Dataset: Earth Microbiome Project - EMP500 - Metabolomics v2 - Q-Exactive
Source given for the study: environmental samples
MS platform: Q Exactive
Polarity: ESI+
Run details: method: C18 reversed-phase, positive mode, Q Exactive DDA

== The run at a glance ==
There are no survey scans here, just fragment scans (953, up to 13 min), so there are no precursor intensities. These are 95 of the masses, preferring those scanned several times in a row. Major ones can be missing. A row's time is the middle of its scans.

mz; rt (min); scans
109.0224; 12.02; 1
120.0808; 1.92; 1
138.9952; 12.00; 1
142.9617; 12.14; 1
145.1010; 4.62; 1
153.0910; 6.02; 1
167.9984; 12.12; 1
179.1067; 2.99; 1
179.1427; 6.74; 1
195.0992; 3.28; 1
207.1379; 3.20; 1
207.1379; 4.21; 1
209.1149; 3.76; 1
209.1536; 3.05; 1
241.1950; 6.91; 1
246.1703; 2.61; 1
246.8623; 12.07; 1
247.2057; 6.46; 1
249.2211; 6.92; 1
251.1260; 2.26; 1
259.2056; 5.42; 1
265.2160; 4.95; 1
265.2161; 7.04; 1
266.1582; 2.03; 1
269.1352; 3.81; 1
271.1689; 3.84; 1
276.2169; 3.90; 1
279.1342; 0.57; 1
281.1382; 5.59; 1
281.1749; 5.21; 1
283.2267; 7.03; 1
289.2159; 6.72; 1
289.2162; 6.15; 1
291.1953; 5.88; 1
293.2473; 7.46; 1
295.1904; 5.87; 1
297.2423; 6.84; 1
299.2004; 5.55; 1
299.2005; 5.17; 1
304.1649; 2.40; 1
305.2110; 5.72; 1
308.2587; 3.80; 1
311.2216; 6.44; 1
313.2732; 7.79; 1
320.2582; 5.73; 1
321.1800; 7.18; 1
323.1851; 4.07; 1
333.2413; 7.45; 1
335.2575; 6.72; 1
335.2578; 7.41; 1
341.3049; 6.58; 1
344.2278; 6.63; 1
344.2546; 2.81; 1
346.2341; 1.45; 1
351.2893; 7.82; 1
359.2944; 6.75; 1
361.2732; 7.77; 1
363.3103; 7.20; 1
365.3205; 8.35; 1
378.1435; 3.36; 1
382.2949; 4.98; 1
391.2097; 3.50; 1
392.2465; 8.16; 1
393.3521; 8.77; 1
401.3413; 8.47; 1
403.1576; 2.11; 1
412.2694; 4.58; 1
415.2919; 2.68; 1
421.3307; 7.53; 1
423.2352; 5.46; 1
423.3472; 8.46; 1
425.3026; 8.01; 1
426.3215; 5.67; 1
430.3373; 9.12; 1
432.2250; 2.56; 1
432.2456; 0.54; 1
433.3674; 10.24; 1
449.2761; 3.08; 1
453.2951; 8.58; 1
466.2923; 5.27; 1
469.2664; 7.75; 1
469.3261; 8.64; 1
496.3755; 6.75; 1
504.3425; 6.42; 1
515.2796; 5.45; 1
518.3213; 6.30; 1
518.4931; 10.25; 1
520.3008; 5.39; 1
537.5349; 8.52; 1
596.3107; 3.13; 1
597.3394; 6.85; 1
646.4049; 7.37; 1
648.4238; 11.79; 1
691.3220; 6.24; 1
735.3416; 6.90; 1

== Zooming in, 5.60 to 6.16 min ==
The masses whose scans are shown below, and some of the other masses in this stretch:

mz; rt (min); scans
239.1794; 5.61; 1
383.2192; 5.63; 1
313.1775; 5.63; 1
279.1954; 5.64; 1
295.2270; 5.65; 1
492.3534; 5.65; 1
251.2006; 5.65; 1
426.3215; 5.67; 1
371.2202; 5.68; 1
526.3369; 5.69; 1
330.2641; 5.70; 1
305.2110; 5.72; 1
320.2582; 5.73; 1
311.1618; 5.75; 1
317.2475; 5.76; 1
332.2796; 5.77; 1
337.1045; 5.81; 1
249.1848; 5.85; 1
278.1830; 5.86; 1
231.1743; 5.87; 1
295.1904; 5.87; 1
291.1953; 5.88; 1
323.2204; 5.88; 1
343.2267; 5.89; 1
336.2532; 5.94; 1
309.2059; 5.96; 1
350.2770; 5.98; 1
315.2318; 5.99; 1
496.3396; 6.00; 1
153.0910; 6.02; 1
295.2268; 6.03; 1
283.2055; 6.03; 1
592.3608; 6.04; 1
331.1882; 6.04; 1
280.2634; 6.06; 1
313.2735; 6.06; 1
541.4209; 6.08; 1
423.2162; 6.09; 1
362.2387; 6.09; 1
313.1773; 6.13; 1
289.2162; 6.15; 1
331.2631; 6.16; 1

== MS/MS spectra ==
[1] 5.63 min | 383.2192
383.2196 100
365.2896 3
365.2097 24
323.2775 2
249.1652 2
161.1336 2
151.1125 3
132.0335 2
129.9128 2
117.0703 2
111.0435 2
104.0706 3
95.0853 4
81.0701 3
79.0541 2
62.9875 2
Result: Tentative composition C22H32NaO4+.
Peaks:
- 383.2196 precursor
- 365.2097 C22H30NaO3+ loss of H2O
- 151.1125 C10H15O+
- 117.0703 C9H9+
- 111.0435 C6H7O2+
- 95.0853 C7H11+
- 81.0701 C6H9+
- 79.0541 C6H7+

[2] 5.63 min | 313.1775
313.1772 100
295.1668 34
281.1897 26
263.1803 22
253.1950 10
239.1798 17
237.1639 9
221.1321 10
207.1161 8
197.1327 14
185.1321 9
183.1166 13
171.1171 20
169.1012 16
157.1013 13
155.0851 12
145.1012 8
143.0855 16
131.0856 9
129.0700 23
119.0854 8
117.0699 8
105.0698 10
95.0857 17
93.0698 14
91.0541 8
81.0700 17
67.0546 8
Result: Composition C18H26NaO3+; not identified further. Another ion of the same compound would help confirm this.
Peaks:
- 313.1772 precursor
- 295.1668 C18H24NaO2+ loss of H2O
- 239.1798 C18H23+
- 237.1639 C18H21+
- 221.1321 C17H17+
- 207.1161 C16H15+
- 197.1327 C15H17+
- 185.1321 C14H17+
- 183.1166 C14H15+
- 171.1171 C13H15+
- 169.1012 C13H13+
- 157.1013 C12H13+
- 155.0851 C12H11+
- 145.1012 C11H13+
- 143.0855 C11H11+
- 131.0856 C10H11+
- 129.0700 C10H9+
- 119.0854 C9H11+
- 117.0699 C9H9+
- 105.0698 C8H9+
- 95.0857 C7H11+
- 93.0698 C7H9+
- 91.0541 C7H7+
- 81.0700 C6H9+
- 67.0546 C5H7+

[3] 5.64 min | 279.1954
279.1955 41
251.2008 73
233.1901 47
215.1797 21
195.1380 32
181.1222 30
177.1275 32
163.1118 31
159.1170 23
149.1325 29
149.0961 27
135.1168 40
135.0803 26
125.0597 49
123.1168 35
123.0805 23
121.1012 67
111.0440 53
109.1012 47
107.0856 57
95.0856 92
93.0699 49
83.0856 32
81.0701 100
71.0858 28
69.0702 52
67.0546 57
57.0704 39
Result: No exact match. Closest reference: FA 17:2;O ([M+H-H2O]+ 265.2162), shifted by +13.9793 (+O -H2). (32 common, 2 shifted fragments) Ion formula C17H27O3+. The link is tentative.
Peaks:
- 279.1955 precursor
- 195.1380 C12H19O2+ loss of C5H8O
- 177.1275 C12H17O+
- 163.1118 C11H15O+
- 159.1170 C12H15+
- 149.1325 C11H17+
- 149.0961 C10H13O+
- 135.1168 C10H15+
- 135.0803 C9H11O+
- 123.1168 C9H15+
- 123.0805 C8H11O+
- 121.1012 C9H13+
- 111.0440 C6H7O2+
- 109.1012 C8H13+
- 107.0856 C8H11+
- 95.0856 C7H11+
- 93.0699 C7H9+
- 83.0856 C6H11+
- 81.0701 C6H9+
- 71.0858 C5H11+
- 69.0702 C5H9+
- 67.0546 C5H7+
- 57.0704 C4H9+

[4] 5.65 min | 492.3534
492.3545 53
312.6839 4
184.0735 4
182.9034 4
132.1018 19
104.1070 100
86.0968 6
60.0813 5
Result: Tentative composition C25H50NO8+.
Peaks:
- 492.3545 precursor
- 132.1018 C6H14NO2+
- 104.1070 C5H14NO+
- 86.0968 C5H12N+
- 60.0813 C3H10N+

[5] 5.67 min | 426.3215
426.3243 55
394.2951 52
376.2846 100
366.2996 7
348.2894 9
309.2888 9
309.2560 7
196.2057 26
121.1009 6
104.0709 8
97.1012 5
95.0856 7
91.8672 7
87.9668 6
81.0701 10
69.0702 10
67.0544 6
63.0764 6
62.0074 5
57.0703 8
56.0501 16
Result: Tentative formulas, best first: C24H44NO5+, score 0.84. Under C24H44NO5+: fragments: 394.2951 C23H40NO4+, 376.2846 C23H38NO3+, 366.2996 C22H40NO3+, 348.2894 C22H38NO2+, 196.2057 C13H26N+, 121.1009 C9H13+, 97.1012 C7H13+, 95.0856 C7H11+, 81.0701 C6H9+, 69.0702 C5H9+, 67.0544 C5H7+, 57.0703 C4H9+. Neutral losses: CH4O to 394.2951.

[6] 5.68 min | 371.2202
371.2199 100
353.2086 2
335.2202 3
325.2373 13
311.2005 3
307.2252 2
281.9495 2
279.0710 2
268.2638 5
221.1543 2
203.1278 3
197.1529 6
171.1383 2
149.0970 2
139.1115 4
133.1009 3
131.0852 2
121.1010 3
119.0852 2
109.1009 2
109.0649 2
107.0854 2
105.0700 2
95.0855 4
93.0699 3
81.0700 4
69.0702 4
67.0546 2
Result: Tentative composition C21H32NaO4+. A better scan would help confirm this.
Peaks:
- 371.2199 precursor
- 353.2086 C21H30NaO3+ loss of H2O
- 311.2005 C21H27O2+
- 221.1543 C14H21O2+
- 203.1278 C10H19O4+
- 197.1529 C12H21O2+
- 171.1383 C10H19O2+
- 149.0970 C10H13O+
- 139.1115 C9H15O+
- 133.1009 C10H13+
- 131.0852 C10H11+
- 121.1010 C9H13+
- 119.0852 C9H11+
- 109.1009 C8H13+
- 109.0649 C7H9O+
- 107.0854 C8H11+
- 105.0700 C8H9+
- 95.0855 C7H11+
- 93.0699 C7H9+
- 81.0700 C6H9+
- 69.0702 C5H9+
- 67.0546 C5H7+

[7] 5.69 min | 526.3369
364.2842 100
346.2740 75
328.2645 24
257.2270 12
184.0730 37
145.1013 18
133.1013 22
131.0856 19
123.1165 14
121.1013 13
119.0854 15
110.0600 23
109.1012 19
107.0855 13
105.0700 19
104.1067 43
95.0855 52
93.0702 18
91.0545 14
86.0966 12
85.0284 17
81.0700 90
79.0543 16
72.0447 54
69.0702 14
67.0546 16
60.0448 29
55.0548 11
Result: Tentative formulas, best first: C28H48NO8+, score 0.83. Under C28H48NO8+: peaks explained: 364.2842 C22H38NO3+, 346.2740 C22H36NO2+, 257.2270 C19H29+, 145.1013 C11H13+, 133.1013 C10H13+, 131.0856 C10H11+, 123.1165 C9H15+, 121.1013 C9H13+, 119.0854 C9H11+, 110.0600 C6H8NO+, 109.1012 C8H13+, 107.0855 C8H11+, 105.0700 C8H9+, 104.1067 C5H14NO+, 95.0855 C7H11+, 93.0702 C7H9+, 91.0545 C7H7+, 86.0966 C5H12N+, 85.0284 C4H5O2+, 81.0700 C6H9+, 79.0543 C6H7+, 72.0447 C3H6NO+, 69.0702 C5H9+, 67.0546 C5H7+, 60.0448 C2H6NO+, 55.0548 C4H7+. Neutral losses: C6H10O5 to 364.2842, C6H12O6 to 346.2740.

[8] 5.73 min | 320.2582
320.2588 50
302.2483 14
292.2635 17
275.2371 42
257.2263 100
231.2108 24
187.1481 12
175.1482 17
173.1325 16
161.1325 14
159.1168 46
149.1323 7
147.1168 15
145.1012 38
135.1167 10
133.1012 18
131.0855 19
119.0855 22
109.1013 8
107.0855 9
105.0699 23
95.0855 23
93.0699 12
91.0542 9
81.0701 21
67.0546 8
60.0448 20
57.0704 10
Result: Composition C20H34NO2+; not identified further.
Peaks:
- 320.2588 precursor
- 302.2483 C20H32NO+ loss of H2O
- 292.2635 C19H34NO+ loss of CO
- 275.2371 C19H31O+ loss of CH3NO
- 257.2263 C19H29+ loss of CH5NO2
- 231.2108 C17H27+ loss of C3H7NO2
- 187.1481 C14H19+
- 175.1482 C13H19+
- 173.1325 C13H17+
- 161.1325 C12H17+
- 159.1168 C12H15+
- 149.1323 C11H17+
- 147.1168 C11H15+
- 145.1012 C11H13+
- 135.1167 C10H15+
- 133.1012 C10H13+
- 131.0855 C10H11+
- 119.0855 C9H11+
- 109.1013 C8H13+
- 107.0855 C8H11+
- 105.0699 C8H9+
- 95.0855 C7H11+
- 93.0699 C7H9+
- 91.0542 C7H7+
- 81.0701 C6H9+
- 67.0546 C5H7+
- 60.0448 C2H6NO+
- 57.0704 C4H9+

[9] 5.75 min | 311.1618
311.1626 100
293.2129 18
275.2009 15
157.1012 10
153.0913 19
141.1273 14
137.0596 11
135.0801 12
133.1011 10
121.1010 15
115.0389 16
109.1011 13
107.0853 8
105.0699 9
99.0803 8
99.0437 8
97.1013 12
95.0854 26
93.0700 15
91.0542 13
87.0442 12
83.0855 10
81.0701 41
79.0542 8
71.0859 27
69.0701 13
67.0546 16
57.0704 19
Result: Tentative formulas, best first: C13H28O6P+, score 0.70; C18H24NaO3+, score 0.09. The first would be C13H27O6P as [M+H]+. Under C13H28O6P+: assigned ions: 157.1012 C12H13+, 153.0913 C9H13O2+, 141.1273 C9H17O+, 137.0596 C8H9O2+, 135.0801 C9H11O+, 133.1011 C10H13+, 121.1010 C9H13+, 115.0389 C5H7O3+, 109.1011 C8H13+, 107.0853 C8H11+, 105.0699 C8H9+, 99.0803 C6H11O+, 99.0437 C5H7O2+, 97.1013 C7H13+, 95.0854 C7H11+, 93.0700 C7H9+, 91.0542 C7H7+, 87.0442 C4H7O2+, 83.0855 C6H11+, 81.0701 C6H9+, 79.0542 C6H7+, 71.0859 C5H11+, 69.0701 C5H9+, 67.0546 C5H7+, 57.0704 C4H9+.

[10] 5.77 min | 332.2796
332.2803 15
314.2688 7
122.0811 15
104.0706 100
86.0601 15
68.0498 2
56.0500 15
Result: Ion C18H38NO4+, likely [M+H]+ of C18H37NO4; structure open.
Chance of each structure for C18H37NO4 [M+H]+:
- [bis(2-hydroxyethyl)amino] tetradecanoate, CCCCCCCCCCCCCC(=O)ON(CCO)CCO (0.42)
- CCCCCCCCCCCCCC(=O)OCC(N)(CO)CO (in silico) (0.05)
- other (0.53)
Peaks:
- 332.2803 precursor
- 314.2688 C18H36NO3+ loss of H2O
- 122.0811 C4H12NO3+
- 104.0706 C4H10NO2+
- 86.0601 C4H8NO+
- 56.0500 C3H6N+

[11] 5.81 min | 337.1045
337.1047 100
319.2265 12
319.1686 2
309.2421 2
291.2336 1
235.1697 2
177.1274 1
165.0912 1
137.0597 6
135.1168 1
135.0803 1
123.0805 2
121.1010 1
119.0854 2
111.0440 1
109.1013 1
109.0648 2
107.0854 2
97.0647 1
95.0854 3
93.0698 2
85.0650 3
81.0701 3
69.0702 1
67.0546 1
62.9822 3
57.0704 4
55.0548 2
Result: Ion C18H18NaO5+, likely [M+Na]+ of C18H18O5; structure open. A better scan would help confirm this.
Peaks:
- 337.1047 precursor
- 165.0912 C10H13O2+
- 137.0597 C8H9O2+
- 135.1168 C10H15+
- 135.0803 C9H11O+
- 123.0805 C8H11O+
- 121.1010 C9H13+
- 119.0854 C9H11+
- 111.0440 C6H7O2+
- 109.1013 C8H13+
- 109.0648 C7H9O+
- 107.0854 C8H11+
- 97.0647 C6H9O+
- 95.0854 C7H11+
- 93.0698 C7H9+
- 85.0650 C5H9O+
- 81.0701 C6H9+
- 69.0702 C5H9+
- 67.0546 C5H7+
- 57.0704 C4H9+
- 55.0548 C4H7+

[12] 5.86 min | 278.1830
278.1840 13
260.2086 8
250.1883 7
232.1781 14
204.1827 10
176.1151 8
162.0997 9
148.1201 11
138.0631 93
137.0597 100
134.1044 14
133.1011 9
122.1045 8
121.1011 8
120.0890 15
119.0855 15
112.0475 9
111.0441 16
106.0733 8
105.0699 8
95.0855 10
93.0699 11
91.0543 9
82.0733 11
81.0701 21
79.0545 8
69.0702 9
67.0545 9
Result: Composition C17H25O3+; not identified further. What was isolated is the M+1 isotope of that ion.

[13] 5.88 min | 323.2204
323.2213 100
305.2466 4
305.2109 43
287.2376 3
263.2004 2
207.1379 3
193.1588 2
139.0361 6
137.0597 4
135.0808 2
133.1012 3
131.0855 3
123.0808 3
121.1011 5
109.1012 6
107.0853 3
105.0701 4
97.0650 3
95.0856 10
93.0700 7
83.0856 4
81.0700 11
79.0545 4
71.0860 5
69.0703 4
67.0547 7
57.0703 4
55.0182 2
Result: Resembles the [M+H-2H2O]+ spectrum of FA 18:2;O3 (m/z 293.2111); the precursor differs by +CH2O. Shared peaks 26, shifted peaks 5. Ion formula C19H31O4+. The scaffold is a hypothesis.
Peaks:
- 323.2213 precursor
- 305.2109 C19H29O3+ loss of H2O
- 137.0597 C8H9O2+
- 135.0808 C9H11O+
- 133.1012 C10H13+
- 131.0855 C10H11+
- 123.0808 C8H11O+
- 121.1011 C9H13+
- 109.1012 C8H13+
- 107.0853 C8H11+
- 105.0701 C8H9+
- 97.0650 C6H9O+
- 95.0856 C7H11+
- 93.0700 C7H9+
- 83.0856 C6H11+
- 81.0700 C6H9+
- 79.0545 C6H7+
- 69.0703 C5H9+
- 67.0547 C5H7+
- 55.0182 C3H3O+

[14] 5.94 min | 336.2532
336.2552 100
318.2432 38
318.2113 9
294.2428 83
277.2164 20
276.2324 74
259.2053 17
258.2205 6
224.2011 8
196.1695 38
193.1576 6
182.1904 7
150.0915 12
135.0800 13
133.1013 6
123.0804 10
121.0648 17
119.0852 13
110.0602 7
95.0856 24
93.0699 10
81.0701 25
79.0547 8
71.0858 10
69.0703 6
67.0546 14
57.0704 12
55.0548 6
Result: Composition C20H34NO3+; not identified further.
Peaks:
- 336.2552 precursor
- 318.2432 C20H32NO2+ loss of H2O
- 294.2428 C18H32NO2+ loss of C2H2O
- 277.2164 C18H29O2+ loss of C2H5NO
- 276.2324 C18H30NO+ loss of C2H4O2
- 259.2053 C18H27O+ loss of C2H7NO2
- 224.2011 C14H26NO+
- 196.1695 C12H22NO+
- 182.1904 C12H24N+
- 150.0915 C9H12NO+
- 135.0800 C9H11O+
- 133.1013 C10H13+
- 123.0804 C8H11O+
- 121.0648 C8H9O+
- 119.0852 C9H11+
- 110.0602 C6H8NO+
- 95.0856 C7H11+
- 93.0699 C7H9+
- 81.0701 C6H9+
- 79.0547 C6H7+
- 71.0858 C5H11+
- 69.0703 C5H9+
- 67.0546 C5H7+
- 57.0704 C4H9+
- 55.0548 C4H7+

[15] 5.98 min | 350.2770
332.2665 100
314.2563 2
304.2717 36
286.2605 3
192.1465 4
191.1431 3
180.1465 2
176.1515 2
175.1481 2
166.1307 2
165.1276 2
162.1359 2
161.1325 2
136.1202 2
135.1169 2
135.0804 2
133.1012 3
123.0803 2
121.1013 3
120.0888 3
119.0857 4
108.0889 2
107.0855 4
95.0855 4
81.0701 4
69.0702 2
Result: Composition C22H37O3+; not identified further. What was isolated is the M+1 isotope of that ion.

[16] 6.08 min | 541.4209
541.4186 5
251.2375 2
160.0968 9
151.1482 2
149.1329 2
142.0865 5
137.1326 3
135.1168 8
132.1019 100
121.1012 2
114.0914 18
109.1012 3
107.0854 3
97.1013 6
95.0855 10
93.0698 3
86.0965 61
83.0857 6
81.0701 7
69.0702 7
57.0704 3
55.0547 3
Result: Tentative composition C30H57N2O6+.
Peaks:
- 541.4186 precursor
- 160.0968 C7H14NO3+
- 142.0865 C7H12NO2+
- 135.1168 C10H15+
- 132.1019 C6H14NO2+
- 114.0914 C6H12NO+
- 97.1013 C7H13+
- 95.0855 C7H11+
- 86.0965 C5H12N+
- 83.0857 C6H11+
- 81.0701 C6H9+
- 69.0702 C5H9+

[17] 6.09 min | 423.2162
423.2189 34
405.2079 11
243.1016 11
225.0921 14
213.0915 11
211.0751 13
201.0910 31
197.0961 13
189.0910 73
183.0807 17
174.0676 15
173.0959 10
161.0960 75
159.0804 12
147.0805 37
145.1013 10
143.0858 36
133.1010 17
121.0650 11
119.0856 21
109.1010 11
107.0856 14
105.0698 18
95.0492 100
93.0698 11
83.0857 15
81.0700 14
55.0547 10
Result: Composition C26H31O5+; not identified further.
Peaks:
- 423.2189 precursor
- 243.1016 C15H15O3+
- 213.0915 C14H13O2+
- 211.0751 C14H11O2+
- 201.0910 C13H13O2+
- 197.0961 C14H13O+
- 189.0910 C12H13O2+
- 183.0807 C13H11O+
- 174.0676 C11H10O2+•
- 173.0959 C12H13O+
- 161.0960 C11H13O+
- 159.0804 C11H11O+
- 147.0805 C10H11O+
- 145.1013 C11H13+
- 143.0858 C11H11+
- 133.1010 C10H13+
- 121.0650 C8H9O+
- 119.0856 C9H11+
- 109.1010 C8H13+
- 107.0856 C8H11+
- 105.0698 C8H9+
- 95.0492 C6H7O+
- 93.0698 C7H9+
- 83.0857 C6H11+
- 81.0700 C6H9+
- 55.0547 C4H7+

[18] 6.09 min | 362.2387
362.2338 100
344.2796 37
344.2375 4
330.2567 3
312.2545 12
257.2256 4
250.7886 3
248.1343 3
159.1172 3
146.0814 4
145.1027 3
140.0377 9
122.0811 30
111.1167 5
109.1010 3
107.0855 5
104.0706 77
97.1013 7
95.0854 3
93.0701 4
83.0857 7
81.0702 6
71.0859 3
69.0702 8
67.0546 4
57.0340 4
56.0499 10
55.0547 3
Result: Small ions: 122.0811 C4H12NO3+, 111.1167 C8H15+, 107.0855 C8H11+, 104.0706 C4H10NO2+, 97.1013 C7H13+, 93.0701 C7H9+, 83.0857 C6H11+, 81.0702 C6H9+, 69.0702 C5H9+, 56.0499 C3H6N+.

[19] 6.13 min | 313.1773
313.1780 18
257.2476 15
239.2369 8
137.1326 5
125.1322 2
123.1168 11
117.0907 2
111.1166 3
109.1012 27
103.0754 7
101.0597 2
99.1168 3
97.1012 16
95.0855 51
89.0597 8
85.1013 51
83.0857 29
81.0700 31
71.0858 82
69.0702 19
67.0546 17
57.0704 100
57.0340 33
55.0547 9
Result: Composition C18H26NaO3+; not identified further. Another ion of the same compound would help confirm this.
Peaks:
- 313.1780 precursor
- 137.1326 C10H17+
- 123.1168 C9H15+
- 109.1012 C8H13+
- 103.0754 C5H11O2+
- 97.1012 C7H13+
- 95.0855 C7H11+
- 85.1013 C6H13+
- 83.0857 C6H11+
- 81.0700 C6H9+
- 71.0858 C5H11+
- 69.0702 C5H9+
- 67.0546 C5H7+
- 57.0704 C4H9+
- 57.0340 C3H5O+
- 55.0547 C4H7+

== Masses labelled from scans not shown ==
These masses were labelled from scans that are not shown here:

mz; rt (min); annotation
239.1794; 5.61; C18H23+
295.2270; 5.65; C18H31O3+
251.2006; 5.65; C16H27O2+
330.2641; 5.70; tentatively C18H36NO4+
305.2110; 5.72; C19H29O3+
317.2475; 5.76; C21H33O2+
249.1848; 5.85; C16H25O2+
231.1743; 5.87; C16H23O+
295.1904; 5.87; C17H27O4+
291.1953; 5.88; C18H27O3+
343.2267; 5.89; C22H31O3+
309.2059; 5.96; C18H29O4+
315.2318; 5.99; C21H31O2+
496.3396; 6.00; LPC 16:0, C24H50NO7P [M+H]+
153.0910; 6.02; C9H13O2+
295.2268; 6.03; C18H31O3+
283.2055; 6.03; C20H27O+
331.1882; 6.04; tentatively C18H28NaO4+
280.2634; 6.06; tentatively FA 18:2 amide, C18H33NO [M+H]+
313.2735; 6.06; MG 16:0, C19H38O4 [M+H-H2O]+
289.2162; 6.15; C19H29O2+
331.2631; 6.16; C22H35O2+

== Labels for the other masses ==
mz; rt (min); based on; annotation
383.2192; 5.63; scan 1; tentatively C22H32NaO4+
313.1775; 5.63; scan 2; probably C18H26NaO3+
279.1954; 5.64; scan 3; C17H27O3+
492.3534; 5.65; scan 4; tentatively C25H50NO8+
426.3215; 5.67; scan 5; no label
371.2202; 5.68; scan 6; tentatively C21H32NaO4+
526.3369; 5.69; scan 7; no label
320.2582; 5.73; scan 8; C20H34NO2+
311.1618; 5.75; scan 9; no label
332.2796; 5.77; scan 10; probably C18H37NO4 [M+H]+
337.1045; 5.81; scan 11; probably C18H18O5 [M+Na]+
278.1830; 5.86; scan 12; perhaps an isotope peak of C17H25O3+
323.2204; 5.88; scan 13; C19H31O4+
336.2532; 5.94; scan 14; C20H34NO3+
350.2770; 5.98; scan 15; perhaps an isotope peak of C22H37O3+
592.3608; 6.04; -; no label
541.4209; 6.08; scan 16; tentatively C30H57N2O6+
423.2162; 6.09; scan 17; C26H31O5+
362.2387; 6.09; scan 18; no label
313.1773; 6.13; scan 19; probably C18H26NaO3+